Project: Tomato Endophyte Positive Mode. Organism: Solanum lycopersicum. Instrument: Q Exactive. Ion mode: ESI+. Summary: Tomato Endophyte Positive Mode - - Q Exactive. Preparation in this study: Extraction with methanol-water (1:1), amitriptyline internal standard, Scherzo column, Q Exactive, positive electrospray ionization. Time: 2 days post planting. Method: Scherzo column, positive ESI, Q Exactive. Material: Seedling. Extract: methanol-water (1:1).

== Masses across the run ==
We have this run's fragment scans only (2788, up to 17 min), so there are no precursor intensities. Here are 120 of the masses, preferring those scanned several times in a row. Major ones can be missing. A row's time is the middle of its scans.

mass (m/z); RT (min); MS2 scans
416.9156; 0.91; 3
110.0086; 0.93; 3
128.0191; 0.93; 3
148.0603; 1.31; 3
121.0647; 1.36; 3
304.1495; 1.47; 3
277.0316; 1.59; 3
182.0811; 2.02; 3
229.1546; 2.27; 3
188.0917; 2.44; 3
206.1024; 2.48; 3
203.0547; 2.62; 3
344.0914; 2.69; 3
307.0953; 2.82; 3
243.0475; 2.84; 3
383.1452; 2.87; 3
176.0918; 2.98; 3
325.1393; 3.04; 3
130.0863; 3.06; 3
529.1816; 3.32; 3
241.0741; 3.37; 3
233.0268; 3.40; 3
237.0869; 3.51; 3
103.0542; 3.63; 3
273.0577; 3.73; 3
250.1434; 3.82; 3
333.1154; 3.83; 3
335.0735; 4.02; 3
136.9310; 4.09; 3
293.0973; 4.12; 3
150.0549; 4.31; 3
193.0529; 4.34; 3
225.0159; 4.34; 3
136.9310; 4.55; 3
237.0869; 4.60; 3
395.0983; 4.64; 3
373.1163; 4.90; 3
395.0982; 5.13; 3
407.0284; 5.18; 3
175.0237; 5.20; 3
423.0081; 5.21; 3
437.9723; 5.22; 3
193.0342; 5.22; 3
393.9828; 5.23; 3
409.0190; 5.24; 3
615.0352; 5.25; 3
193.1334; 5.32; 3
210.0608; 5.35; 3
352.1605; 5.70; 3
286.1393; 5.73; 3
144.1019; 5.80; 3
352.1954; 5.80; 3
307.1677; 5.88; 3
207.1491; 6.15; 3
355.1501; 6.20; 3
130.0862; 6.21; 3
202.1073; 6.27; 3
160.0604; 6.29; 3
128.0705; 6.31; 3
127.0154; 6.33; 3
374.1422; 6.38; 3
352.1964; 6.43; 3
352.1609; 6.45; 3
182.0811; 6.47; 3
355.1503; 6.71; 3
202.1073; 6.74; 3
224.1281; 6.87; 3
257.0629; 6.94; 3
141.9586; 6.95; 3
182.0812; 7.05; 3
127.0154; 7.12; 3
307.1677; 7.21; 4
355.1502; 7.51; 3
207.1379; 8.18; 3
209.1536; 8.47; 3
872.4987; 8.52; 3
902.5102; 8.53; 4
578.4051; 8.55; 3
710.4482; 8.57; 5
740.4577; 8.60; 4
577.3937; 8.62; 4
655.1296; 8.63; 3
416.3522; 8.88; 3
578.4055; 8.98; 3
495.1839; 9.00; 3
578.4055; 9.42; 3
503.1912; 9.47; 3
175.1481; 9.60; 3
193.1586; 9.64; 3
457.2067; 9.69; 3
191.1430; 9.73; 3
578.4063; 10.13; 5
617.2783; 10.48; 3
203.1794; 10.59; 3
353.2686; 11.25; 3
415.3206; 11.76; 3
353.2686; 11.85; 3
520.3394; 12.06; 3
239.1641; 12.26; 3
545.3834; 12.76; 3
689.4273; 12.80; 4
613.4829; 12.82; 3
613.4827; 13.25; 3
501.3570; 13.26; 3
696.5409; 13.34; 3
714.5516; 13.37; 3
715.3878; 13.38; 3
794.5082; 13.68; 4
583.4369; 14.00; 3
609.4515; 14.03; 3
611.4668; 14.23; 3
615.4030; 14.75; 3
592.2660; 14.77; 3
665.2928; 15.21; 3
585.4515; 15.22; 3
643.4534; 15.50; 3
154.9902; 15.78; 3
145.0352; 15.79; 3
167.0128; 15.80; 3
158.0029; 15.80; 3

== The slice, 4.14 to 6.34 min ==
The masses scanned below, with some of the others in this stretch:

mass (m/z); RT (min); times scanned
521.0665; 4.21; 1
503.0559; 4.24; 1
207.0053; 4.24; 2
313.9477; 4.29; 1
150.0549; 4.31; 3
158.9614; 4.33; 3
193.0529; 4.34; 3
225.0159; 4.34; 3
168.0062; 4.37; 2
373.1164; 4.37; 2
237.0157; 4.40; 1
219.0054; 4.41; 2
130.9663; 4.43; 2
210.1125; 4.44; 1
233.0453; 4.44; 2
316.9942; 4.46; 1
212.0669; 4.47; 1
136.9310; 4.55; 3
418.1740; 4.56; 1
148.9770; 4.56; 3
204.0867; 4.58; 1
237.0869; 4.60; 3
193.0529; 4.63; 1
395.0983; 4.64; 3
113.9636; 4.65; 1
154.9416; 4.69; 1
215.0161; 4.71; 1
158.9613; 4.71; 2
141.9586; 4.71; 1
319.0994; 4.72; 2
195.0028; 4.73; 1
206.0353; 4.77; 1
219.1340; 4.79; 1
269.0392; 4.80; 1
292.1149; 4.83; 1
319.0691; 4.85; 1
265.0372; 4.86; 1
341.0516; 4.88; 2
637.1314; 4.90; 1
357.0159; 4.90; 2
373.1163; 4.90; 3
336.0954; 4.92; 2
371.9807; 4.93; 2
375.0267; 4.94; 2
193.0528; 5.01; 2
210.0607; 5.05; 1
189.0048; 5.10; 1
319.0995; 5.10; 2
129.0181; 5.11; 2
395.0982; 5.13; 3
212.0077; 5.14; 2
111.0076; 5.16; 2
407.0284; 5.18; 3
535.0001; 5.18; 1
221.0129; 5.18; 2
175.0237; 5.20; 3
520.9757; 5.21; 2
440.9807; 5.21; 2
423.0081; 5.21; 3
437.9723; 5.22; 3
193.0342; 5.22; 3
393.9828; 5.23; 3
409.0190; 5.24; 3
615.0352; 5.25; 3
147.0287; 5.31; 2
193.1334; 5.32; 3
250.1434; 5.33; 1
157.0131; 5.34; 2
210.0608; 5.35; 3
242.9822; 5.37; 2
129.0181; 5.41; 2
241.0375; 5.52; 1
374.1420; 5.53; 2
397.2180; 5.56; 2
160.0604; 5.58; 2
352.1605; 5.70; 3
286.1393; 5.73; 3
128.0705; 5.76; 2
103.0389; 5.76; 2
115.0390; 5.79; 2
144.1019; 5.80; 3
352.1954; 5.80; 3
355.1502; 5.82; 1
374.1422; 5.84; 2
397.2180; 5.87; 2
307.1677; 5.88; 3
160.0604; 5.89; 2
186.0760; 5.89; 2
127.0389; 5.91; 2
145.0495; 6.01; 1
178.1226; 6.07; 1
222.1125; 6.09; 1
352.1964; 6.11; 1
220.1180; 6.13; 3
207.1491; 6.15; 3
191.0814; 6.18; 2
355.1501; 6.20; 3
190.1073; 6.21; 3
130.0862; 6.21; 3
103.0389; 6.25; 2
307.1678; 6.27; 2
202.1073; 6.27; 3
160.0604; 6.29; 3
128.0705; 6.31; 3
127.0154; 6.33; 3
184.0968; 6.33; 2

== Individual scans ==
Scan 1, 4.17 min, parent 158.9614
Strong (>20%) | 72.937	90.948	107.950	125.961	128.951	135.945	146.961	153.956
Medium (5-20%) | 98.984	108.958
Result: Reads as salt cluster ion.

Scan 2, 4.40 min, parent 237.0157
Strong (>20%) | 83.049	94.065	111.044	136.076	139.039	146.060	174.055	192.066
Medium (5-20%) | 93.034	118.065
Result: Tentative composition C7H10O7P+.
Assigned peaks: 83.049 C5H7O+ | 93.034 C6H5O+ | 111.044 C6H7O2+ | 139.039 C7H7O3+ (H3PO4 lost)

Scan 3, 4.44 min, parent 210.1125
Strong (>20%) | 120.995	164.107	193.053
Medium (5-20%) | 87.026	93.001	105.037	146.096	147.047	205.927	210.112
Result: Tentative composition C11H16NO3+. This ion alone may not settle the call.
Assigned peaks: 164.107 C10H14NO+ (CH2O2 lost) | 210.112 precursor

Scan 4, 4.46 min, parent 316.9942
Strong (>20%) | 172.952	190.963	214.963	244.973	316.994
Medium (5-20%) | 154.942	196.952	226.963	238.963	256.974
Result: Reads as inorganic or metal-containing ion.

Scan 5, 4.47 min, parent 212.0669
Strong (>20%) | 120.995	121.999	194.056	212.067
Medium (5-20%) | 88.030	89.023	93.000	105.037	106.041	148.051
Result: Ion formula C7H15O5S+; adduct and structure open. What was isolated is the M+1 isotope of that ion.

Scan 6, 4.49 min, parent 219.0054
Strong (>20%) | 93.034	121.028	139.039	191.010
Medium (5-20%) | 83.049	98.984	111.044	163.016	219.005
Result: Ion C7H8O6P+, likely [M+H]+ of C7H7O6P; structure open.
Assigned peaks: 83.049 C5H7O+ | 93.034 C6H5O+ | 98.984 H4O4P+ | 111.044 C6H7O2+ | 121.028 C7H5O2+ (H3PO4 lost) | 139.039 C7H7O3+ (HPO3 lost) | 163.016 C5H8O4P+ (C2O2 lost) | 191.010 C6H8O5P+ (CO lost) | 219.005 precursor

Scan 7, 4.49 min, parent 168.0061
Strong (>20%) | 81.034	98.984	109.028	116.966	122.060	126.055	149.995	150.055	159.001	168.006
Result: Precursor loses H2O to 149.995.

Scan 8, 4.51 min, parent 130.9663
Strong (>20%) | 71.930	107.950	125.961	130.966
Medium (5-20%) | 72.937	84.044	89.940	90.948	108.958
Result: Reads as inorganic or metal-containing ion.

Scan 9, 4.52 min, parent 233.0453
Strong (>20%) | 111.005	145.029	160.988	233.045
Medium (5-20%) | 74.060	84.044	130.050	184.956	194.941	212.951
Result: Tentative composition C7H14NaO5S+.
Assigned peaks: 111.005 C3H4NaO3+ | 145.029 C4H10NaO2S+ (C3H4O3 lost) | 160.988 C3H6NaO4S+ (C4H8O lost) | 233.045 precursor

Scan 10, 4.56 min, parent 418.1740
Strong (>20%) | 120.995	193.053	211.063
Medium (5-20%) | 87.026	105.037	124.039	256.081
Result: Ranked ion formulas (unconfirmed): C15H32NO10S+, score 0.28.

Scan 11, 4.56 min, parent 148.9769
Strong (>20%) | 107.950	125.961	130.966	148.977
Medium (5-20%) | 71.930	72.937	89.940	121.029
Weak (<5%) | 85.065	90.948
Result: Reads as iron adduct ion (FeC2H7NO3+).

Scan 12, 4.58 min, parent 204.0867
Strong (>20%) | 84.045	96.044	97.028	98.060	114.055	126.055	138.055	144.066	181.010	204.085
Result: Likely N-acetylglucosamine, CC(=O)NC1C(O)OC(CO)C(O)C1O or a close isomer (C8H15NO6, [M+H-H2O]+).
Chance of each structure: N-acetylglucosamine, CC(=O)NC1C(O)OC(CO)C(O)C1O as [M+H-H2O]+ (37%) | N-Acetyl-D-Mannosamine, CC(=O)NC(C=O)C(O)C(O)C(O)CO as [M+H-H2O]+ (8%) | CC1=NC2C(O1)OC(CO)C(O)C2O as [M+H]+ (5%) | CC(=O)NC1C(O)C(O)OC(CO)C1O as [M+H-H2O]+ (3%) | something else (47%)
Assigned peaks: 84.045 C4H6NO+ | 96.044 C5H6NO+ | 97.028 C5H5O2+ | 98.060 C5H8NO+ | 114.055 C5H8NO2+ (C3H6O3 lost) | 126.055 C6H8NO2+ (C2H6O3 lost) | 138.055 C7H8NO2+ | 144.066 C6H10NO3+ (C2H4O2 lost) | 204.085 precursor

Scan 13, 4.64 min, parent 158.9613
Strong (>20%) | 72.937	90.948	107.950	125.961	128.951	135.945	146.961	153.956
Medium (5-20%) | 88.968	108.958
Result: Reads as salt cluster ion.

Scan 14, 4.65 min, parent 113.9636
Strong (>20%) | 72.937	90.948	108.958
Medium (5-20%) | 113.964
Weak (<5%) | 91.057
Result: Reads as iron adduct ion (FeC2H4NO+).

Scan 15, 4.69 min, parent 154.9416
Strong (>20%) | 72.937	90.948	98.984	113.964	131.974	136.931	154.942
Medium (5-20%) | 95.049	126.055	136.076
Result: Precursor loses H2O to 136.931.

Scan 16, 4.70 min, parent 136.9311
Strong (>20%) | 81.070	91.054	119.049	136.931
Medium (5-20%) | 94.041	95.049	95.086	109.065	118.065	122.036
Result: Unknown.

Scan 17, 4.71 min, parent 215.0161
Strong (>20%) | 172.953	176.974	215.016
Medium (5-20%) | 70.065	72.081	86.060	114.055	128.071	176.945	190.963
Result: Reads as inorganic or metal-containing ion.

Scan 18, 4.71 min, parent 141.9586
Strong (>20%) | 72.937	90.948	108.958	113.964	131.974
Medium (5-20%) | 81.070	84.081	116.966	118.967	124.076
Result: Reads as inorganic or metal-containing ion.

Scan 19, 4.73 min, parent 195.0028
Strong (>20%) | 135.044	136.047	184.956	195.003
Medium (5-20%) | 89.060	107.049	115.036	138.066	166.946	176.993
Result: Reads as calcium adduct ion (CaC7H9NOS+).

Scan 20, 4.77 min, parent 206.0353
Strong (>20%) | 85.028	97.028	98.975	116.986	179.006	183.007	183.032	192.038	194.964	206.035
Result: Not annotated.

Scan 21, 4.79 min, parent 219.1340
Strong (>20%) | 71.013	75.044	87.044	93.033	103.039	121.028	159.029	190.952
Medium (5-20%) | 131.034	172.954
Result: Tentative composition C9H19N2O4+.
Assigned peaks: 71.013 C3H3O2+ | 75.044 C3H7O2+ | 87.044 C4H7O2+ | 93.033 C6H5O+ | 103.039 C4H7O3+ | 131.034 C5H7O4+ (C4H12N2 lost)

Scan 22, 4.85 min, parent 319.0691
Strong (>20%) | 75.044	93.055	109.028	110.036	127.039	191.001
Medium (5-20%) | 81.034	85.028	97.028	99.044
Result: [M+H]+ of C9H18O10S; a weak lead is O=S(=O)(O)CC1OC(OCC(O)CO)C(O)C(O)C1O or something close to it. Likely class: Glycerolipids.
Assigned peaks: 75.044 C3H7O2+ | 81.034 C5H5O+ | 85.028 C4H5O2+ | 93.055 C3H9O3+ | 97.028 C5H5O2+ | 99.044 C5H7O2+ | 109.028 C6H5O2+ | 110.036 C6H6O2+• | 127.039 C6H7O3+ | 191.001 C6H7O5S+

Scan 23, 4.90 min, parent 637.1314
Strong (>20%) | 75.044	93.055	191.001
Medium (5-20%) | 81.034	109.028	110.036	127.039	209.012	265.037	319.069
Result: Elutes with scan 22, and the two masses fit one molecule, C9H18O10S, as [M+H]+ there and [2M+H]+ here. The ion is then C18H37O20S2+.
Assigned peaks: 75.044 C3H7O2+ | 81.034 C5H5O+ | 93.055 C3H9O3+ | 109.028 C6H5O2+ | 127.039 C6H7O3+ | 191.001 C6H7O5S+ | 209.012 C6H9O6S+ | 265.037 C9H13O7S+ | 319.069 C9H19O10S+

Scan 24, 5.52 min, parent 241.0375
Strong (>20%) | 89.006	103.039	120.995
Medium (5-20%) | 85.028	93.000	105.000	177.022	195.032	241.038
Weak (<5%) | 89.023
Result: Ion C7H13O7S+, likely [M+H]+ of C7H12O7S; structure open.
Chance of each structure for C7H12O7S [M+H]+: O=C(O)C(O)CCS(=O)CC(O)C(=O)O (in silico) (10%) | something else (90%)
Assigned peaks: 85.028 C4H5O2+ | 89.006 C3H5OS+ | 89.023 C3H5O3+ | 93.000 C2H5O2S+ | 103.039 C4H7O3+ | 105.000 C3H5O2S+ | 120.995 C3H5O3S+ | 177.022 C6H9O4S+ (CH2O2 + H2O lost) | 195.032 C6H11O5S+ (CH2O2 lost) | 241.038 precursor

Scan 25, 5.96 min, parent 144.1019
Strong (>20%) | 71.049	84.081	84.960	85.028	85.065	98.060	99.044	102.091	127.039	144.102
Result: Ion formula C7H14NO2+; adduct and structure open.
Assigned peaks: 71.049 C4H7O+ (C3H7NO lost) | 84.081 C5H10N+ (C2H4O2 lost) | 85.028 C4H5O2+ (C3H9N lost) | 85.065 C5H9O+ (C2H5NO lost) | 98.060 C5H8NO+ (C2H6O lost) | 99.044 C5H7O2+ (C2H7N lost) | 102.091 C5H12NO+ (C2H2O lost) | 144.102 precursor

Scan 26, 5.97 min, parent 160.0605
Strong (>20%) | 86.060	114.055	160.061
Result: Ion formula C6H10NO4+; adduct and structure open.
Assigned peaks: 86.060 C4H8NO+ (C2H2O3 lost) | 114.055 C5H8NO2+ (CH2O2 lost) | 160.061 precursor

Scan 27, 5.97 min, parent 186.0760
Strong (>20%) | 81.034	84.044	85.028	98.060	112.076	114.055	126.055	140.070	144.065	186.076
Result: Ion formula C8H12NO4+; adduct and structure open.
Assigned peaks: 81.034 C5H5O+ | 84.044 C4H6NO+ | 85.028 C4H5O2+ | 98.060 C5H8NO+ (C3H4O3 lost) | 112.076 C6H10NO+ (C2H2O3 lost) | 114.055 C5H8NO2+ (C3H4O2 lost) | 126.055 C6H8NO2+ (C2H4O2 lost) | 140.070 C7H10NO2+ (CH2O2 lost) | 144.065 C6H10NO3+ (C2H2O lost) | 186.076 precursor

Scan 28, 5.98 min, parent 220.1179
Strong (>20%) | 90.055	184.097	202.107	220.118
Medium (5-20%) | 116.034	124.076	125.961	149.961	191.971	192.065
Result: [M+H]+ of C9H17NO5. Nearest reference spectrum pantothenic acid, CC(C)(CO)C(O)C(=O)NCCC(=O)O; the fit is partial, so an isomer is as likely.
Assigned peaks: 90.055 C3H8NO2+ | 116.034 C4H6NO3+ | 124.076 C7H10NO+ | 184.097 C9H14NO3+ (2 H2O lost) | 202.107 C9H16NO4+ (H2O lost) | 220.118 precursor

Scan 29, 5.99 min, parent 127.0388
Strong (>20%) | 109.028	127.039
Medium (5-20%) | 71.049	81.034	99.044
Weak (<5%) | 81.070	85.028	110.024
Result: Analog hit: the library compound | Cc1cc(O)c(C)o1 | [M+H]+ | delta +13.9793 | +O -H2. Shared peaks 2, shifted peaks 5. Likely C6H6O3, observed as [M+H]+. Reads as CH2 oxidized to a carbonyl. Treat the relationship as a lead only.
Assigned peaks: 71.049 C4H7O+ (C2O2 lost) | 81.034 C5H5O+ (CH2O2 lost) | 85.028 C4H5O2+ (C2H2O lost) | 99.044 C5H7O2+ (CO lost) | 109.028 C6H5O2+ (H2O lost) | 127.039 precursor

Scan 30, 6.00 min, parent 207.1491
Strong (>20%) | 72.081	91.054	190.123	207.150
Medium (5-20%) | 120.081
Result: Ion C12H19N2O+, likely [M+H]+ of C12H18N2O; structure open.
Chance of each structure for C12H18N2O [M+H]+: N-(4-aminobutyl)-2-phenylacetamide, NCCCCNC(=O)Cc1ccccc1 (in silico) (22%) | something else (78%)
Assigned peaks: 72.081 C4H10N+ | 91.054 C7H7+ | 120.081 C8H10N+ (C4H9NO lost) | 190.123 C12H16NO+ (NH3 lost) | 207.150 precursor

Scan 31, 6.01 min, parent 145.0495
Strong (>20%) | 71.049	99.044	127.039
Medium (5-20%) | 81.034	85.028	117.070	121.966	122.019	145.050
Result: Ion formula C6H9O4+; adduct and structure open.
Assigned peaks: 71.049 C4H7O+ (C2H2O3 lost) | 81.034 C5H5O+ (CH2O2 + H2O lost) | 85.028 C4H5O2+ (C2H4O2 lost) | 99.044 C5H7O2+ (CH2O2 lost) | 127.039 C6H7O3+ (H2O lost) | 145.050 precursor

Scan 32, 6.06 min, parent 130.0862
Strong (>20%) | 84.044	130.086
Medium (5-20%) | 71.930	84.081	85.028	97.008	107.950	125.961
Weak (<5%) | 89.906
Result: Ion formula C6H12NO2+; adduct and structure open.
Assigned peaks: 84.044 C4H6NO+ (C2H6O lost) | 84.081 C5H10N+ (CH2O2 lost) | 85.028 C4H5O2+ (C2H7N lost) | 130.086 precursor

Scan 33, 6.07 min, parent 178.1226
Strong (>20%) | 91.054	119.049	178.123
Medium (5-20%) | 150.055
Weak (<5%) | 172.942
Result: Ion formula C11H16NO+; adduct and structure open.
Chance of each structure for C11H16NO [M]+: [(E)-2-(4-hydroxyphenyl)ethenyl]-trimethylazanium, C[N+](C)(C)C=Cc1ccc(O)cc1 (12%) | trimethyl(phenacyl)azanium, C[N+](C)(C)CC(=O)c1ccccc1 (10%) | trimethyl-(4-methylbenzoyl)azanium, Cc1ccc(C(=O)[N+](C)(C)C)cc1 (6%) | (2-formylphenyl)methyl-trimethylazanium, C[N+](C)(C)Cc1ccccc1C=O (5%) | something else (67%)
Assigned peaks: 91.054 C7H7+ (C4H9NO lost) | 119.049 C8H7O+ (C3H9N lost) | 178.123 precursor

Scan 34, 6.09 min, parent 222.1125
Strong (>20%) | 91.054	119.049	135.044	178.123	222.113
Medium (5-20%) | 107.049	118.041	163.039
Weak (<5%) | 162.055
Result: Ion formula C12H16NO3+; adduct and structure open.
Assigned peaks: 91.054 C7H7+ | 107.049 C7H7O+ | 118.041 C8H6O+• | 119.049 C8H7O+ | 135.044 C8H7O2+ (C4H9NO lost) | 162.055 C9H8NO2+ (C3H8O lost) | 163.039 C9H7O3+ (C3H9N lost) | 178.123 C11H16NO+ (CO2 lost) | 222.113 precursor

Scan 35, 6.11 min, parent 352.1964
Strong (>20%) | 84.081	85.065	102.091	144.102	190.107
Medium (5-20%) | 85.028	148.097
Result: Tentative composition C15H30NO8+.
Assigned peaks: 84.081 C5H10N+ | 85.028 C4H5O2+ | 85.065 C5H9O+ | 102.091 C5H12NO+ | 144.102 C7H14NO2+ | 148.097 C6H14NO3+ | 190.107 C8H16NO4+

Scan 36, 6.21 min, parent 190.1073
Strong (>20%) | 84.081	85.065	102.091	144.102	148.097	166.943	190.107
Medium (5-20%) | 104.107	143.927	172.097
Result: Ion formula C8H16NO4+; adduct and structure open.
Assigned peaks: 84.081 C5H10N+ | 85.065 C5H9O+ | 102.091 C5H12NO+ (C3H4O3 lost) | 104.107 C5H14NO+ (C3H2O3 lost) | 144.102 C7H14NO2+ (CH2O2 lost) | 148.097 C6H14NO3+ (C2H2O lost) | 172.097 C8H14NO3+ (H2O lost) | 190.107 precursor

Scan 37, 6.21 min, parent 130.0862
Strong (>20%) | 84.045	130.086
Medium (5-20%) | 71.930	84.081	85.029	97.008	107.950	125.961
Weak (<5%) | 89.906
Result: Ion formula C6H12NO2+; adduct and structure open.
Assigned peaks: 84.045 C4H6NO+ (C2H6O lost) | 84.081 C5H10N+ (CH2O2 lost) | 85.029 C4H5O2+ (C2H7N lost) | 130.086 precursor

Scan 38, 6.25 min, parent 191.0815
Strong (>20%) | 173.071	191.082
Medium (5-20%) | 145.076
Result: Ion C10H11N2O2+, likely [M+H]+ of C10H10N2O2; structure open.
Chance of each structure for C10H10N2O2 [M+H]+: Procodazole, O=C(O)CCc1nc2ccccc2[nH]1 (27%) | something else (73%)
Assigned peaks: 145.076 C9H9N2+ (CH2O2 lost) | 173.071 C10H9N2O+ (H2O lost) | 191.082 precursor

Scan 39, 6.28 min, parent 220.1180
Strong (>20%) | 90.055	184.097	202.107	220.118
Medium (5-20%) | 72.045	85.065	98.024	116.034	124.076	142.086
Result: Level 2: pantothenic acid | C9H17NO5 | [M+H]+ | CC(C)(CO)C(O)C(=O)NCCC(=O)O No standard was run, so an isomer is possible.
Assigned peaks: 72.045 C3H6NO+ | 85.065 C5H9O+ | 90.055 C3H8NO2+ | 98.024 C4H4NO2+ | 116.034 C4H6NO3+ | 124.076 C7H10NO+ | 142.086 C7H12NO2+ (C2H6O3 lost) | 184.097 C9H14NO3+ (2 H2O lost) | 202.107 C9H16NO4+ (H2O lost) | 220.118 precursor

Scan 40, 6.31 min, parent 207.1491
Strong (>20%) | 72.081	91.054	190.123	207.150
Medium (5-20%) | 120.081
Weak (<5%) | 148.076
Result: Ion C12H19N2O+, likely [M+H]+ of C12H18N2O; structure open. Likely class: Benzene and substituted derivatives.
Chance of each structure for C12H18N2O [M+H]+: N-(4-aminobutyl)-2-phenylacetamide, NCCCCNC(=O)Cc1ccccc1 (in silico) (22%) | something else (78%)
Assigned peaks: 72.081 C4H10N+ | 91.054 C7H7+ | 120.081 C8H10N+ (C4H9NO lost) | 148.076 C9H10NO+ (C3H9N lost) | 190.123 C12H16NO+ (NH3 lost) | 207.150 precursor

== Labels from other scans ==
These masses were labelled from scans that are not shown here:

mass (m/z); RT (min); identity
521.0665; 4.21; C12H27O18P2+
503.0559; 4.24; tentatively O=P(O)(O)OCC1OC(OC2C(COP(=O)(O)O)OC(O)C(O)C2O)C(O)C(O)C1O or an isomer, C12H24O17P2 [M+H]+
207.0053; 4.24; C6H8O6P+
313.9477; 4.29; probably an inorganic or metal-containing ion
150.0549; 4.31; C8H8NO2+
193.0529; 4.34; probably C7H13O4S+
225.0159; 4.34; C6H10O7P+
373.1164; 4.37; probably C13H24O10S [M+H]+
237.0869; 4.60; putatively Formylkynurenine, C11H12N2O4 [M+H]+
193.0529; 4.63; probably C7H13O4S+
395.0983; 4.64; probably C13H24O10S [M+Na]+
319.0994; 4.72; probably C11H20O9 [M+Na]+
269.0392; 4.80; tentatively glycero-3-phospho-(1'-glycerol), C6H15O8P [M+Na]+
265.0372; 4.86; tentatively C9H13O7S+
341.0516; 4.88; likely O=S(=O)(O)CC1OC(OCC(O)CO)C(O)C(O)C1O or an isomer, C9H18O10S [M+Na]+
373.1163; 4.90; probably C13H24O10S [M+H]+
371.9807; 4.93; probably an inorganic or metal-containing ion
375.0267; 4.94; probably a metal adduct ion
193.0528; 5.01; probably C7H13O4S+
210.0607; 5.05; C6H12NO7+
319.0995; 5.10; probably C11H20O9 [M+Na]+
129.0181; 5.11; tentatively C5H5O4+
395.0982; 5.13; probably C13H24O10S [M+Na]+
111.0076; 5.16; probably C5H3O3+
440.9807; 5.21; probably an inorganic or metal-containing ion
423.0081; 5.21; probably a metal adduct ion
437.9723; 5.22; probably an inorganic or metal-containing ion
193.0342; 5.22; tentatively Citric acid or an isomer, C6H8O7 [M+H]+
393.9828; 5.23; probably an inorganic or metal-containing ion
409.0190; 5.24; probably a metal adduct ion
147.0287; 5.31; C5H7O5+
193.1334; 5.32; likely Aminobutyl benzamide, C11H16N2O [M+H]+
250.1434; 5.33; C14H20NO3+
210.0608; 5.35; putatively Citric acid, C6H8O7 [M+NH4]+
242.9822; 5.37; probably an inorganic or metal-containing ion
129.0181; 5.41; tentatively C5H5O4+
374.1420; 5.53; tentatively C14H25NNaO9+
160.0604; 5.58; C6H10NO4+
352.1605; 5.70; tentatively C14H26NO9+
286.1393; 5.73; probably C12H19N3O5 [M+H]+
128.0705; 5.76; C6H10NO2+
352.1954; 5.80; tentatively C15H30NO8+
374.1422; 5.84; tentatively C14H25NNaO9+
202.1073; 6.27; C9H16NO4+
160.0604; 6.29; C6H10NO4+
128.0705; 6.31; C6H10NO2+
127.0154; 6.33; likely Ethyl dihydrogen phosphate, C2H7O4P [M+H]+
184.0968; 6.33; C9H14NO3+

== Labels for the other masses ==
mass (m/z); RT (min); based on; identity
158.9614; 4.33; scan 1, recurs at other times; probably a salt cluster ion (perhaps background, or a peak's tail)
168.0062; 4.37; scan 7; unknown
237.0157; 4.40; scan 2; tentatively C7H10O7P+
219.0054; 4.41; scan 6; probably C7H7O6P [M+H]+
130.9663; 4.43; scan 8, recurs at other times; probably an inorganic or metal-containing ion (perhaps background, or a peak's tail)
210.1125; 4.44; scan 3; tentatively C11H16NO3+
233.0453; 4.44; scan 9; tentatively C7H14NaO5S+
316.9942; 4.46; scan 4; probably an inorganic or metal-containing ion
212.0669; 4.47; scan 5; perhaps an isotope peak of C7H15O5S+
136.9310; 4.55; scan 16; unknown
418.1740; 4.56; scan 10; unknown
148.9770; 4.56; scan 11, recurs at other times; probably an iron adduct ion (perhaps background, or a peak's tail)
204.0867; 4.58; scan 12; likely N-acetylglucosamine or an isomer, C8H15NO6 [M+H-H2O]+
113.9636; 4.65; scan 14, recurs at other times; probably an iron adduct ion (perhaps background, or a peak's tail)
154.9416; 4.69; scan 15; unknown
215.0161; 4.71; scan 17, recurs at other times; probably an inorganic or metal-containing ion (perhaps background, or a peak's tail)
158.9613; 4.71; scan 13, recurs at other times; probably a salt cluster ion (perhaps background, or a peak's tail)
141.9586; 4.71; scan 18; probably an inorganic or metal-containing ion
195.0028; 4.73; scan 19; probably a calcium adduct ion
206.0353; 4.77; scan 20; unknown
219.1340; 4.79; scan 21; tentatively C9H19N2O4+
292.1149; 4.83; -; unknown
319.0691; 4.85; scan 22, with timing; probably [M+H]+ of the molecule that gives 341.0516 (likely O=S(=O)(O)CC1OC(OCC(O)CO)C(O)C(O)C1O or an isomer)
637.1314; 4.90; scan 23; C18H37O20S2+
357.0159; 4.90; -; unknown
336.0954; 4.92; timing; probably [M+NH4]+ of the molecule that gives 341.0516 (likely O=S(=O)(O)CC1OC(OCC(O)CO)C(O)C(O)C1O or an isomer)
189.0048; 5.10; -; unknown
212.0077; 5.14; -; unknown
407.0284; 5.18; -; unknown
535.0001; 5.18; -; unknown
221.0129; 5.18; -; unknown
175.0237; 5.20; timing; probably [M+H-H2O]+ of the molecule that gives 193.0342 (tentatively Citric acid or an isomer)
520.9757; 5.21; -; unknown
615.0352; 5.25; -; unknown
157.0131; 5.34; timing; probably [M+H-2H2O]+ of the molecule that gives 210.0608 (putatively Citric acid)
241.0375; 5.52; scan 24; probably C7H12O7S [M+H]+
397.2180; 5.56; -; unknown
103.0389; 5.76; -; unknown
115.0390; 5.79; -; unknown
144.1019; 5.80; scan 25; C7H14NO2+
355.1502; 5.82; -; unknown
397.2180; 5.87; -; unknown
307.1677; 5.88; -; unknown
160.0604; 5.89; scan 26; C6H10NO4+
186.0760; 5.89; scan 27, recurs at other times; C8H12NO4+ (perhaps background, or a peak's tail)
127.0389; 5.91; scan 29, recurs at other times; probably C6H6O3 [M+H]+ (perhaps background, or a peak's tail)
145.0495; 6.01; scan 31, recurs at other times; C6H9O4+ (perhaps background, or a peak's tail)
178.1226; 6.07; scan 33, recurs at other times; C11H16NO+ (perhaps background, or a peak's tail)
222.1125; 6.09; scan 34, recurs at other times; C12H16NO3+ (perhaps background, or a peak's tail)
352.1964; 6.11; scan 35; tentatively C15H30NO8+
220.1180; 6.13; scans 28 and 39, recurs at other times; putatively pantothenic acid, C9H17NO5 [M+H]+ (perhaps background, or a peak's tail)
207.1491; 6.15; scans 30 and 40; probably C12H18N2O [M+H]+
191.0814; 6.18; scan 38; probably C10H10N2O2 [M+H]+
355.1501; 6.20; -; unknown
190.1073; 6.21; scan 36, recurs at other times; C8H16NO4+ (perhaps background, or a peak's tail)
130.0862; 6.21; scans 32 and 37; C6H12NO2+
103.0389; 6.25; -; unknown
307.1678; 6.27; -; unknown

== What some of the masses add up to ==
- At 4.88 min, 3 masses probably come from one molecule, likely O=S(=O)(O)CC1OC(OCC(O)CO)C(O)C(O)C1O or an isomer (C9H18O10S): 341.0516 [M+Na]+, 319.0691 [M+H]+ and 336.0954 [M+NH4]+.
- At 5.22 min, 2 masses probably come from one molecule, tentatively Citric acid or an isomer (C6H8O7): 193.0342 [M+H]+ and 175.0237 [M+H-H2O]+.
- At 5.35 min, 2 masses probably come from one molecule, putatively Citric acid (C6H8O7): 210.0608 [M+NH4]+ and 157.0131 [M+H-2H2O]+.